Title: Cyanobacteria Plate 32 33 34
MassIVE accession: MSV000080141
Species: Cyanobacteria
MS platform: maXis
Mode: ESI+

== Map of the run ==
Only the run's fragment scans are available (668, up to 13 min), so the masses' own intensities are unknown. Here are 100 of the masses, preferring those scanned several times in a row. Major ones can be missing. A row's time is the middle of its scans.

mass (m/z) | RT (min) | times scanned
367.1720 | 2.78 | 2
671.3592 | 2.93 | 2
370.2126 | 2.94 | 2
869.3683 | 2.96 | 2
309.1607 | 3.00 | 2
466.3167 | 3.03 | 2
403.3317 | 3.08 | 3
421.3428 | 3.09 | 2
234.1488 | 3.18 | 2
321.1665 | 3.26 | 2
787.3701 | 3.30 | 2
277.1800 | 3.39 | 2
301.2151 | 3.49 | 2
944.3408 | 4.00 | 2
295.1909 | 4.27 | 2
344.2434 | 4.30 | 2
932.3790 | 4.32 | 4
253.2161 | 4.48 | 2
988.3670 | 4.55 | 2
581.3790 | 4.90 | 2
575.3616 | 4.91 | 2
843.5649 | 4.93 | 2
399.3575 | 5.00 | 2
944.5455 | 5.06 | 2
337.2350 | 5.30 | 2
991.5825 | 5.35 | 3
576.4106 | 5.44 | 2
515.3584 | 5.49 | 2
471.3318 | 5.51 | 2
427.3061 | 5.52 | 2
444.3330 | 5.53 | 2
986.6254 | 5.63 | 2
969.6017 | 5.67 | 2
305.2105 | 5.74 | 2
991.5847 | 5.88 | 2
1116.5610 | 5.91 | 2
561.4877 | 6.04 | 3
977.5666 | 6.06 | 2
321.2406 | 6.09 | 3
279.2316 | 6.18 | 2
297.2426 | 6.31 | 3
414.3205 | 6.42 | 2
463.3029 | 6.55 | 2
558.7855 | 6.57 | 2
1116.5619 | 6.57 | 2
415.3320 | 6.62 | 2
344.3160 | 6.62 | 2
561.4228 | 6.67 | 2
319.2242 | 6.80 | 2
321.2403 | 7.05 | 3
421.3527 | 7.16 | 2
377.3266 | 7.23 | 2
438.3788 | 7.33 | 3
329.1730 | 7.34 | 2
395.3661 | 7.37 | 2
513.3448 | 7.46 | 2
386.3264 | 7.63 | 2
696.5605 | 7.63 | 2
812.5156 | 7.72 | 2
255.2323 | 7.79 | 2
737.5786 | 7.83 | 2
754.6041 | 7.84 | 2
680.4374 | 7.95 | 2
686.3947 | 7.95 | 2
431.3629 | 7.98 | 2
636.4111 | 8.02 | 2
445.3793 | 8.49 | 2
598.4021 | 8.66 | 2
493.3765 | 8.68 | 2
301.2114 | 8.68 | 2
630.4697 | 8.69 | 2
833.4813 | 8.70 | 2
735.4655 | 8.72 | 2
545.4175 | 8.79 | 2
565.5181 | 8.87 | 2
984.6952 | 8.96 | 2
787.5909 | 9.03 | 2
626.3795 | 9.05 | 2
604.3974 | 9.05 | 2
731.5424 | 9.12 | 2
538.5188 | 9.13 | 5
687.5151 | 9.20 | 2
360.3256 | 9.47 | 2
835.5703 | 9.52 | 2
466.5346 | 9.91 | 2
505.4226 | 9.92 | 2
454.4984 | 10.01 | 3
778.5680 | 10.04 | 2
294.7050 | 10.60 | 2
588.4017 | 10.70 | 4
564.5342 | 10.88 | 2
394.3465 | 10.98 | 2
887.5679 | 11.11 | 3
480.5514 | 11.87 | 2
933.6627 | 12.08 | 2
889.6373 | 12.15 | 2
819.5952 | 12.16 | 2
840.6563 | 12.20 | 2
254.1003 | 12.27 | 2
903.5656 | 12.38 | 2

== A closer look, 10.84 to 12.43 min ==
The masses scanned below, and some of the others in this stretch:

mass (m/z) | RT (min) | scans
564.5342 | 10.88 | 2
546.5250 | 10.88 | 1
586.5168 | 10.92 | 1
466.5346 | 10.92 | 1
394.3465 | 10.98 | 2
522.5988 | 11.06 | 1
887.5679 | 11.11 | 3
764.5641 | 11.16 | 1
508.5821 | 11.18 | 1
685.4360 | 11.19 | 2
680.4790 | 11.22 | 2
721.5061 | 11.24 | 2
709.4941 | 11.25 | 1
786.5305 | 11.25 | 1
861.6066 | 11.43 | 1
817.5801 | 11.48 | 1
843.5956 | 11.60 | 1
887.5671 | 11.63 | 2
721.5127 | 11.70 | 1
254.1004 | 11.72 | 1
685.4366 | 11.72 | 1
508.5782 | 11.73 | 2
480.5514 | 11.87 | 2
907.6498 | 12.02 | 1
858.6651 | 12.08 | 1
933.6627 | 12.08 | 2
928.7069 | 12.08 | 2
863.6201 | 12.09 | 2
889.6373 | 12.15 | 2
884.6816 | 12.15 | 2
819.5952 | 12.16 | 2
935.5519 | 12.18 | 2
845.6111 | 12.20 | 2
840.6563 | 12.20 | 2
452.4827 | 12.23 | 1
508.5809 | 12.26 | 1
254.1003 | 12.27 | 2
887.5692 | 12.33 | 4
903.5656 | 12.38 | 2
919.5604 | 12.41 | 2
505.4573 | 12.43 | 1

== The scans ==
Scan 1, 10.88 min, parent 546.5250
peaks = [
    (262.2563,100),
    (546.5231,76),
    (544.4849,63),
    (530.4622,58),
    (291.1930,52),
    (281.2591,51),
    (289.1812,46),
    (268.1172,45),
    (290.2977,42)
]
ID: The ion is C36H68NO2+. This ion alone may not settle the call.

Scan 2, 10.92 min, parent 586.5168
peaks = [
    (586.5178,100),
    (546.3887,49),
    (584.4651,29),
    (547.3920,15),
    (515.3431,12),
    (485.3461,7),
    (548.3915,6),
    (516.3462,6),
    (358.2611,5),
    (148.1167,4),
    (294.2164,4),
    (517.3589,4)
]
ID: The ion is C36H69NNaO3+. This ion alone may not settle the call. Much of the strong signal is not assigned to this ion.

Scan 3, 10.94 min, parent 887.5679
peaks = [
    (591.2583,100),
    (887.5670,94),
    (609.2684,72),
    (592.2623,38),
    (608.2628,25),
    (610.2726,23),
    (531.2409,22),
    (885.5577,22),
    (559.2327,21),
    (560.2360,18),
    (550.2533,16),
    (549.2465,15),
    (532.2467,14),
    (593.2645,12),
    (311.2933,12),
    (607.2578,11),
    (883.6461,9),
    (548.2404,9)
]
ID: Tentative composition C55H75N4O6+. Class: Tetrapyrroles and derivatives. This scan alone may not settle the call.
Possible structures for C55H74N4O6 [M+H]+ (probability):
Bacteriochlorophyll B, CC=C1c2cc3[nH]c4c(c3C)C(=O)C(C(=O)OC)c4c3nc(cc4[nH]c(cc(n2)C1C)c(C(C)=O)c4C)C(C)C3CCC(=O)OCC=C(C)CCCC(C)CCCC(C)CCCC(C)C (0.17)
C=Cc1c2[nH]c(c1C)C=C1NC(=C3c4[nH]c(c(C)c4C(=O)C3C(=O)OC)C=c3[nH]c(c(C=O)c3CC)=C2)C(CCC(=O)OCC=C(C)CCCC(C)CCCC(C)CCCC(C)C)C1C (0.03)
not listed (0.80)

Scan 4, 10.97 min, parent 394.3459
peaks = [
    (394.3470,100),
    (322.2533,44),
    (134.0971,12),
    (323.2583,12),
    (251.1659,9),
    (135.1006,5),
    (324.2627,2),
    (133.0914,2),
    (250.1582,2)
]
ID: [M+H]+ of C28H43N; best candidate, uncertain: DODPA, CC(C)(C)CC(C)(C)c1ccc(Nc2ccc(C(C)(C)CC(C)(C)C)cc2)cc1.
Possible structures for C28H43N [M+H]+ (probability):
DODPA, CC(C)(C)CC(C)(C)c1ccc(Nc2ccc(C(C)(C)CC(C)(C)C)cc2)cc1 (0.67)
CCCCCC(C)(C)c1ccc(Nc2ccc(C(C)(C)CCCCC)cc2)cc1 (0.12)
CCC(C)(C)C(C)(C)c1ccc(Nc2ccc(C(C)(C)C(C)(C)CC)cc2)cc1 (0.04)
not listed (0.17)

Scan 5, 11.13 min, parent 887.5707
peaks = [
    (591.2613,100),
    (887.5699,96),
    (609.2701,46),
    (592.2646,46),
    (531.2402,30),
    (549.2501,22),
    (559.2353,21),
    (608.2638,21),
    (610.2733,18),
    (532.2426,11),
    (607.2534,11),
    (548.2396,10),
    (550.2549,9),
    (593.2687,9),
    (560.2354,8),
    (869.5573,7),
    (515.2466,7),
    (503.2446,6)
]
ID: Tentative composition C55H75N4O6+. Class: Tetrapyrroles and derivatives. This scan alone may not settle the call.
Possible structures for C55H74N4O6 [M+H]+ (probability):
Bacteriochlorophyll B, CC=C1c2cc3[nH]c4c(c3C)C(=O)C(C(=O)OC)c4c3nc(cc4[nH]c(cc(n2)C1C)c(C(C)=O)c4C)C(C)C3CCC(=O)OCC=C(C)CCCC(C)CCCC(C)CCCC(C)C (0.15)
not listed (0.85)

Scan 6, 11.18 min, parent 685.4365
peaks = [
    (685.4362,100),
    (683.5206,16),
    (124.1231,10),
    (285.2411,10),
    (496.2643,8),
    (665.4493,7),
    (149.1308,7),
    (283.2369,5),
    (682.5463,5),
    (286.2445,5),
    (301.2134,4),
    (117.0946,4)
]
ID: Tentative composition C42H63NaO4P+. This ion alone may not settle the call.

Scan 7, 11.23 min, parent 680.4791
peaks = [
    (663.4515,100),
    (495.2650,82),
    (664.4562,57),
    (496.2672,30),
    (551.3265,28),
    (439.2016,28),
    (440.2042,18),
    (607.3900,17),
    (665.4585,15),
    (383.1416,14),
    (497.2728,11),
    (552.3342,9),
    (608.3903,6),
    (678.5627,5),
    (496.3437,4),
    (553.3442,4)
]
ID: Losses from the precursor: NH3 to 663.4515. [M+NH4]+ of C42H63O4P, probably Tris(2,4-di-tert-butylphenyl)phosphate, CC(C)(C)c1ccc(OP(=O)(Oc2ccc(C(C)(C)C)cc2C(C)(C)C)Oc2ccc(C(C)(C)C)cc2C(C)(C)C)c(C(C)(C)C)c1. Class: Organic phosphoric acids and derivatives.
Possible structures for C42H63O4P [M+NH4]+ (probability):
Tris(2,4-di-tert-butylphenyl)phosphate, CC(C)(C)c1ccc(OP(=O)(Oc2ccc(C(C)(C)C)cc2C(C)(C)C)Oc2ccc(C(C)(C)C)cc2C(C)(C)C)c(C(C)(C)C)c1 (0.83)
not listed (0.17)

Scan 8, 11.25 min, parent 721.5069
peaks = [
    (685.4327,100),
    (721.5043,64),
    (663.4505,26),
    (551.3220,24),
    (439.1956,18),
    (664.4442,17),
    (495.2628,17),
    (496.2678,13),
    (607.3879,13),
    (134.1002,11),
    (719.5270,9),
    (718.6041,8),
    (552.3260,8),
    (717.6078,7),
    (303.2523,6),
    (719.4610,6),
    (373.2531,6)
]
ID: Tentative composition C44H70N2O4P+. This ion alone may not settle the call. Much of the strong signal is not assigned to this ion.

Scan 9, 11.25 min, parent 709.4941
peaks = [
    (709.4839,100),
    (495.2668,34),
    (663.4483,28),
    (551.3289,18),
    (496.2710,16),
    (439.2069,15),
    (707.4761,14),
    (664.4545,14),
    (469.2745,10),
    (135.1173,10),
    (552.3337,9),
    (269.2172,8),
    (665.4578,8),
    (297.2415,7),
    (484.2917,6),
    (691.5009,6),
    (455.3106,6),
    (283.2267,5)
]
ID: Losses from the precursor: C2H6O to 663.4483. By mass alone: 135.1173 C10H15+.

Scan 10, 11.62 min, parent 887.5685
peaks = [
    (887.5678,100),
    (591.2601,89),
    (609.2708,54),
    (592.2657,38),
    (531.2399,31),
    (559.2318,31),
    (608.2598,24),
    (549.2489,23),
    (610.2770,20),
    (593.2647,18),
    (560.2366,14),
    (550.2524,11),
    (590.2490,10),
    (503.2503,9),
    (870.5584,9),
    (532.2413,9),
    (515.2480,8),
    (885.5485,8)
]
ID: Tentative composition C55H75N4O6+. Class: Tetrapyrroles and derivatives. This scan alone may not settle the call.
Possible structures for C55H74N4O6 [M+H]+ (probability):
Bacteriochlorophyll B, CC=C1c2cc3[nH]c4c(c3C)C(=O)C(C(=O)OC)c4c3nc(cc4[nH]c(cc(n2)C1C)c(C(C)=O)c4C)C(C)C3CCC(=O)OCC=C(C)CCCC(C)CCCC(C)CCCC(C)C (0.21)
C=Cc1c2[nH]c(c1C)C=C1NC(=C3c4[nH]c(c(C)c4C(=O)C3C(=O)OC)C=c3[nH]c(c(C=O)c3CC)=C2)C(CCC(=O)OCC=C(C)CCCC(C)CCCC(C)CCCC(C)C)C1C (0.04)
C=Cc1c(=CO)c2cc3nc(c4c5nc(cc6[nH]c(cc1[nH]2)c(C)c6CC)=C(C)C5=C(O)C4C(=O)OC)C(CCC(=O)OCC=C(C)CCCC(C)CCCC(C)CCCC(C)C)C3C (0.03)
not listed (0.72)

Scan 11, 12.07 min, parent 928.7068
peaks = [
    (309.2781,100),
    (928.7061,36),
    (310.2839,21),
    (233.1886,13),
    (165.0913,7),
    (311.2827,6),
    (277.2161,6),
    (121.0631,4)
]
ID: Fragment formulas: 309.2781 C20H37O2+, 233.1886 C16H25O+, 165.0913 C10H13O2+. Tentative composition C52H98NO12+.
Possible structures for C52H94O12 [M+NH4]+ (probability):
CCCCCCCCC=CCCCCCCCC(=O)OCCOCCOCCOCCOCCOCCOCCOCCOCCOCCOc1ccc(CCCCCCCC)cc1 (in silico) (0.14)
not listed (0.86)

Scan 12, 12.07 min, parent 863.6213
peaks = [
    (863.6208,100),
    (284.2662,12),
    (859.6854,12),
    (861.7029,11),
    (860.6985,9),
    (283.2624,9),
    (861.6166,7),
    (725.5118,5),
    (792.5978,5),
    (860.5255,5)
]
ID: The ion is C48H88NaO11+. This ion alone may not settle the call.

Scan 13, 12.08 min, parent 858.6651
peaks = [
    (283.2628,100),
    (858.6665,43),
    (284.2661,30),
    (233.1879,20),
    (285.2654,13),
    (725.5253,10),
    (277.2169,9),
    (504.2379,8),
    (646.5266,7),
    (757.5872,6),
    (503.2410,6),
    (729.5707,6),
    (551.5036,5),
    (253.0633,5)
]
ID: Tentatively CCCCCCCCCCCCCCCC(=O)OCCOCCOCCOCCOCCOCCOCCOCCOCCOc1ccc(CCCCCCCC)cc1 or a related isomer (C48H88O11, [M+NH4]+). Class: Benzene and substituted derivatives.
Possible structures for C48H88O11 [M+NH4]+ (probability):
CCCCCCCCCCCCCCCC(=O)OCCOCCOCCOCCOCCOCCOCCOCCOCCOc1ccc(CCCCCCCC)cc1 (0.43)
CCCCCCCCCCCCCCCC(=O)OCCOCCOCCOCCOCCOCCOCCOCCOCCOc1ccc(C(C)(C)CC(C)(C)C)cc1 (in silico) (0.03)
not listed (0.54)

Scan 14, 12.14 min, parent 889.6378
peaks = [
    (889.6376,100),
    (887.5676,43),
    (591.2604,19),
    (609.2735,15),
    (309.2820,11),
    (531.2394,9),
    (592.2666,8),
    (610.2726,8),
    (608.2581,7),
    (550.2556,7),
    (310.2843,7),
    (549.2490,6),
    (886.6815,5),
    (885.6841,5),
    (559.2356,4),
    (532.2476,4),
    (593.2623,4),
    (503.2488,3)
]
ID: Tentative composition C50H90NaO11+. This ion alone may not settle the call.

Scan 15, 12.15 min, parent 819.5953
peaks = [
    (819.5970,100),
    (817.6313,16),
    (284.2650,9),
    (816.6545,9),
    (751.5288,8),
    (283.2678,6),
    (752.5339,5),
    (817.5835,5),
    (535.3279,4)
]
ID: Losses from the precursor: C5H8 to 751.5288. The ion is C46H84NaO10+. This ion alone may not settle the call.

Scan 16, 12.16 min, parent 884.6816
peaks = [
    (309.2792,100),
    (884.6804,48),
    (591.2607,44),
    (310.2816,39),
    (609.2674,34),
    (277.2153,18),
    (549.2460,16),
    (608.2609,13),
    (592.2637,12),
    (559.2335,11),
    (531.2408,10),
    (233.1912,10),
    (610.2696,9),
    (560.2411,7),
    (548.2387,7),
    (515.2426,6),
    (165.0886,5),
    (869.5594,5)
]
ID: Tentative composition C50H94NO11+. This scan alone may not settle the call. Much of the strong signal is not assigned to this ion.

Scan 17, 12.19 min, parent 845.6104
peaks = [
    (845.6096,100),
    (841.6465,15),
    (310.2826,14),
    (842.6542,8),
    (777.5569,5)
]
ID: Tentative composition C48H86NaO10+. This ion alone may not settle the call.

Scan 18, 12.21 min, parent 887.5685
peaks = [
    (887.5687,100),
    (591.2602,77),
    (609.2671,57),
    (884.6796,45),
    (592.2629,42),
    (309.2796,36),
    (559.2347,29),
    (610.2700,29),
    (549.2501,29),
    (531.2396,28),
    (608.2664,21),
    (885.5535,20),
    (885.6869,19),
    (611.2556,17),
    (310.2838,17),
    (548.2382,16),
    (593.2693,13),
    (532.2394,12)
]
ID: Tentative composition C55H75N4O6+. Class: Tetrapyrroles and derivatives.
Possible structures for C55H74N4O6 [M+H]+ (probability):
Bacteriochlorophyll B, CC=C1c2cc3[nH]c4c(c3C)C(=O)C(C(=O)OC)c4c3nc(cc4[nH]c(cc(n2)C1C)c(C(C)=O)c4C)C(C)C3CCC(=O)OCC=C(C)CCCC(C)CCCC(C)CCCC(C)C (0.15)
C=Cc1c2[nH]c(c1C)C=C1NC(=C3c4[nH]c(c(C)c4C(=O)C3C(=O)OC)C=c3[nH]c(c(C=O)c3CC)=C2)C(CCC(=O)OCC=C(C)CCCC(C)CCCC(C)CCCC(C)C)C1C (0.08)
C=Cc1c(=CO)c2cc3nc(c4c5nc(cc6[nH]c(cc1[nH]2)c(C)c6CC)=C(C)C5=C(O)C4C(=O)OC)C(CCC(=O)OCC=C(C)CCCC(C)CCCC(C)CCCC(C)C)C3C (0.04)
C=Cc1c(C)c2cc3nc(c4c5[nH]c(cc6nc(cc1[nH]2)C(CO)=C6CC)c(C)c5C(O)=C4C(=O)OC)C(CCC(=O)OCC=C(C)CCCC(C)CCCC(C)CCCC(C)C)C3C (0.03)
not listed (0.70)

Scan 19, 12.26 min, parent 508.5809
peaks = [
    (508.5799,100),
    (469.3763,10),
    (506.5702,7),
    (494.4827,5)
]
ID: Tentative composition C35H74N+. This scan alone may not settle the call.

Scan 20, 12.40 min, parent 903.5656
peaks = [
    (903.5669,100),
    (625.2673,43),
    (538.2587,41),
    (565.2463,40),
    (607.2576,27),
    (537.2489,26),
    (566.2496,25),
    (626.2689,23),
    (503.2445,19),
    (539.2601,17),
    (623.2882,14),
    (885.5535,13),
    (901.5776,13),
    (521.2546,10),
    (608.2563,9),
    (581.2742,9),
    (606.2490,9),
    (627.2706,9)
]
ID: Losses from the precursor: H2O to 885.5535. Tentative composition C55H75N4O7+. This scan alone may not settle the call.
Possible structures for C55H74N4O7 [M+H]+ (probability):
C=Cc1c(C)c2cc3nc(c4c5nc(cc6[nH]c(cc1[nH]2)c(C)c6CC)C(C)=C5C(=O)OC4(O)C(=O)OC)C(CCC(=O)OCC=C(C)CCCC(C)CCCC(C)CCCC(C)C)C3C (0.14)
not listed (0.86)

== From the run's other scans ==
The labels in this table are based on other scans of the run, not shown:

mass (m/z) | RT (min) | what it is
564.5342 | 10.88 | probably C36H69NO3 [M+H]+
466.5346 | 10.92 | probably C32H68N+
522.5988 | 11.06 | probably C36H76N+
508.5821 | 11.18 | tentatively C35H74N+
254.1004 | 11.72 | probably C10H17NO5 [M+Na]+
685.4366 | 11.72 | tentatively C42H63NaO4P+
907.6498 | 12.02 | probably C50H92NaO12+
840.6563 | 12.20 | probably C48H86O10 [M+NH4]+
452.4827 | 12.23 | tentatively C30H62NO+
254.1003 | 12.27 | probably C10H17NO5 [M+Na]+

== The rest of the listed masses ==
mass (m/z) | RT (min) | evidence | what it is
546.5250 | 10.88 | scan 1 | probably C36H68NO2+
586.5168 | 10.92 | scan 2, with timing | probably [M+Na]+ of the molecule that gives 564.5342 (C36H69NO3)
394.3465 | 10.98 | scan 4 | tentatively DODPA, C28H43N [M+H]+, usually a lab contaminant
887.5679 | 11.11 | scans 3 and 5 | tentatively C55H75N4O6+
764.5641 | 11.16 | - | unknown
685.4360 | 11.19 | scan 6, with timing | probably [M+Na]+ of the molecule that gives 680.4790 (likely Tris(2,4-di-tert-butylphenyl)phosphate), usually a lab contaminant
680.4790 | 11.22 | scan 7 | likely Tris(2,4-di-tert-butylphenyl)phosphate, C42H63O4P [M+NH4]+, usually a lab contaminant
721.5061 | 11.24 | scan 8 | tentatively C44H70N2O4P+ (the spectrum may be mixed)
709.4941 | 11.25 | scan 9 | unknown
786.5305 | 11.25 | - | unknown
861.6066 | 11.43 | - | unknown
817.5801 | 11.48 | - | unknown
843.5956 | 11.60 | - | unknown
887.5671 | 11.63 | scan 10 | tentatively C55H75N4O6+
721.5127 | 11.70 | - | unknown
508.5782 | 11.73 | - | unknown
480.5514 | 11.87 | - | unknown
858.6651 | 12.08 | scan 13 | tentatively CCCCCCCCCCCCCCCC(=O)OCCOCCOCCOCCOCCOCCOCCOCCOCCOc1ccc(CCCCCCCC)cc1 or an isomer, C48H88O11 [M+NH4]+, usually a lab contaminant
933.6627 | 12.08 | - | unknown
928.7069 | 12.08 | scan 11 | tentatively C52H98NO12+
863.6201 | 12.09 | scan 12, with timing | probably [M+Na]+ of the molecule that gives 858.6651 (C48H88O11), usually a lab contaminant
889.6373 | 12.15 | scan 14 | tentatively C50H90NaO11+
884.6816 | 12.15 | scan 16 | tentatively C50H94NO11+ (the spectrum may be mixed)
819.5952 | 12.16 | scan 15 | probably C46H84NaO10+
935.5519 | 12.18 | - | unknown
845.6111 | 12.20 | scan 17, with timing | probably [M+Na]+ of the molecule that gives 840.6563 (C48H86O10)
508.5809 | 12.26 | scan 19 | tentatively C35H74N+
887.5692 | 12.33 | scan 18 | tentatively C55H75N4O6+
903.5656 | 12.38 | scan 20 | tentatively C55H75N4O7+
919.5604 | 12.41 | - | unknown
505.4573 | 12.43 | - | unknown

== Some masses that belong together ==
- At 10.88 min, 2 masses probably come from one molecule, C36H69NO3: 564.5342 [M+H]+ and 586.5168 [M+Na]+.
- At 11.22 min, 2 masses probably come from one molecule, likely Tris(2,4-di-tert-butylphenyl)phosphate (C42H63O4P), usually a lab contaminant: 680.4790 [M+NH4]+ and 685.4360 [M+Na]+.
- At 12.08 min, 2 masses probably come from one molecule, tentatively CCCCCCCCCCCCCCCC(=O)OCCOCCOCCOCCOCCOCCOCCOCCOCCOc1ccc(CCCCCCCC)cc1 or an isomer (C48H88O11), usually a lab contaminant: 858.6651 [M+NH4]+ and 863.6201 [M+Na]+.
- At 12.20 min, 2 masses probably come from one molecule, C48H86O10: 840.6563 [M+NH4]+ and 845.6111 [M+Na]+.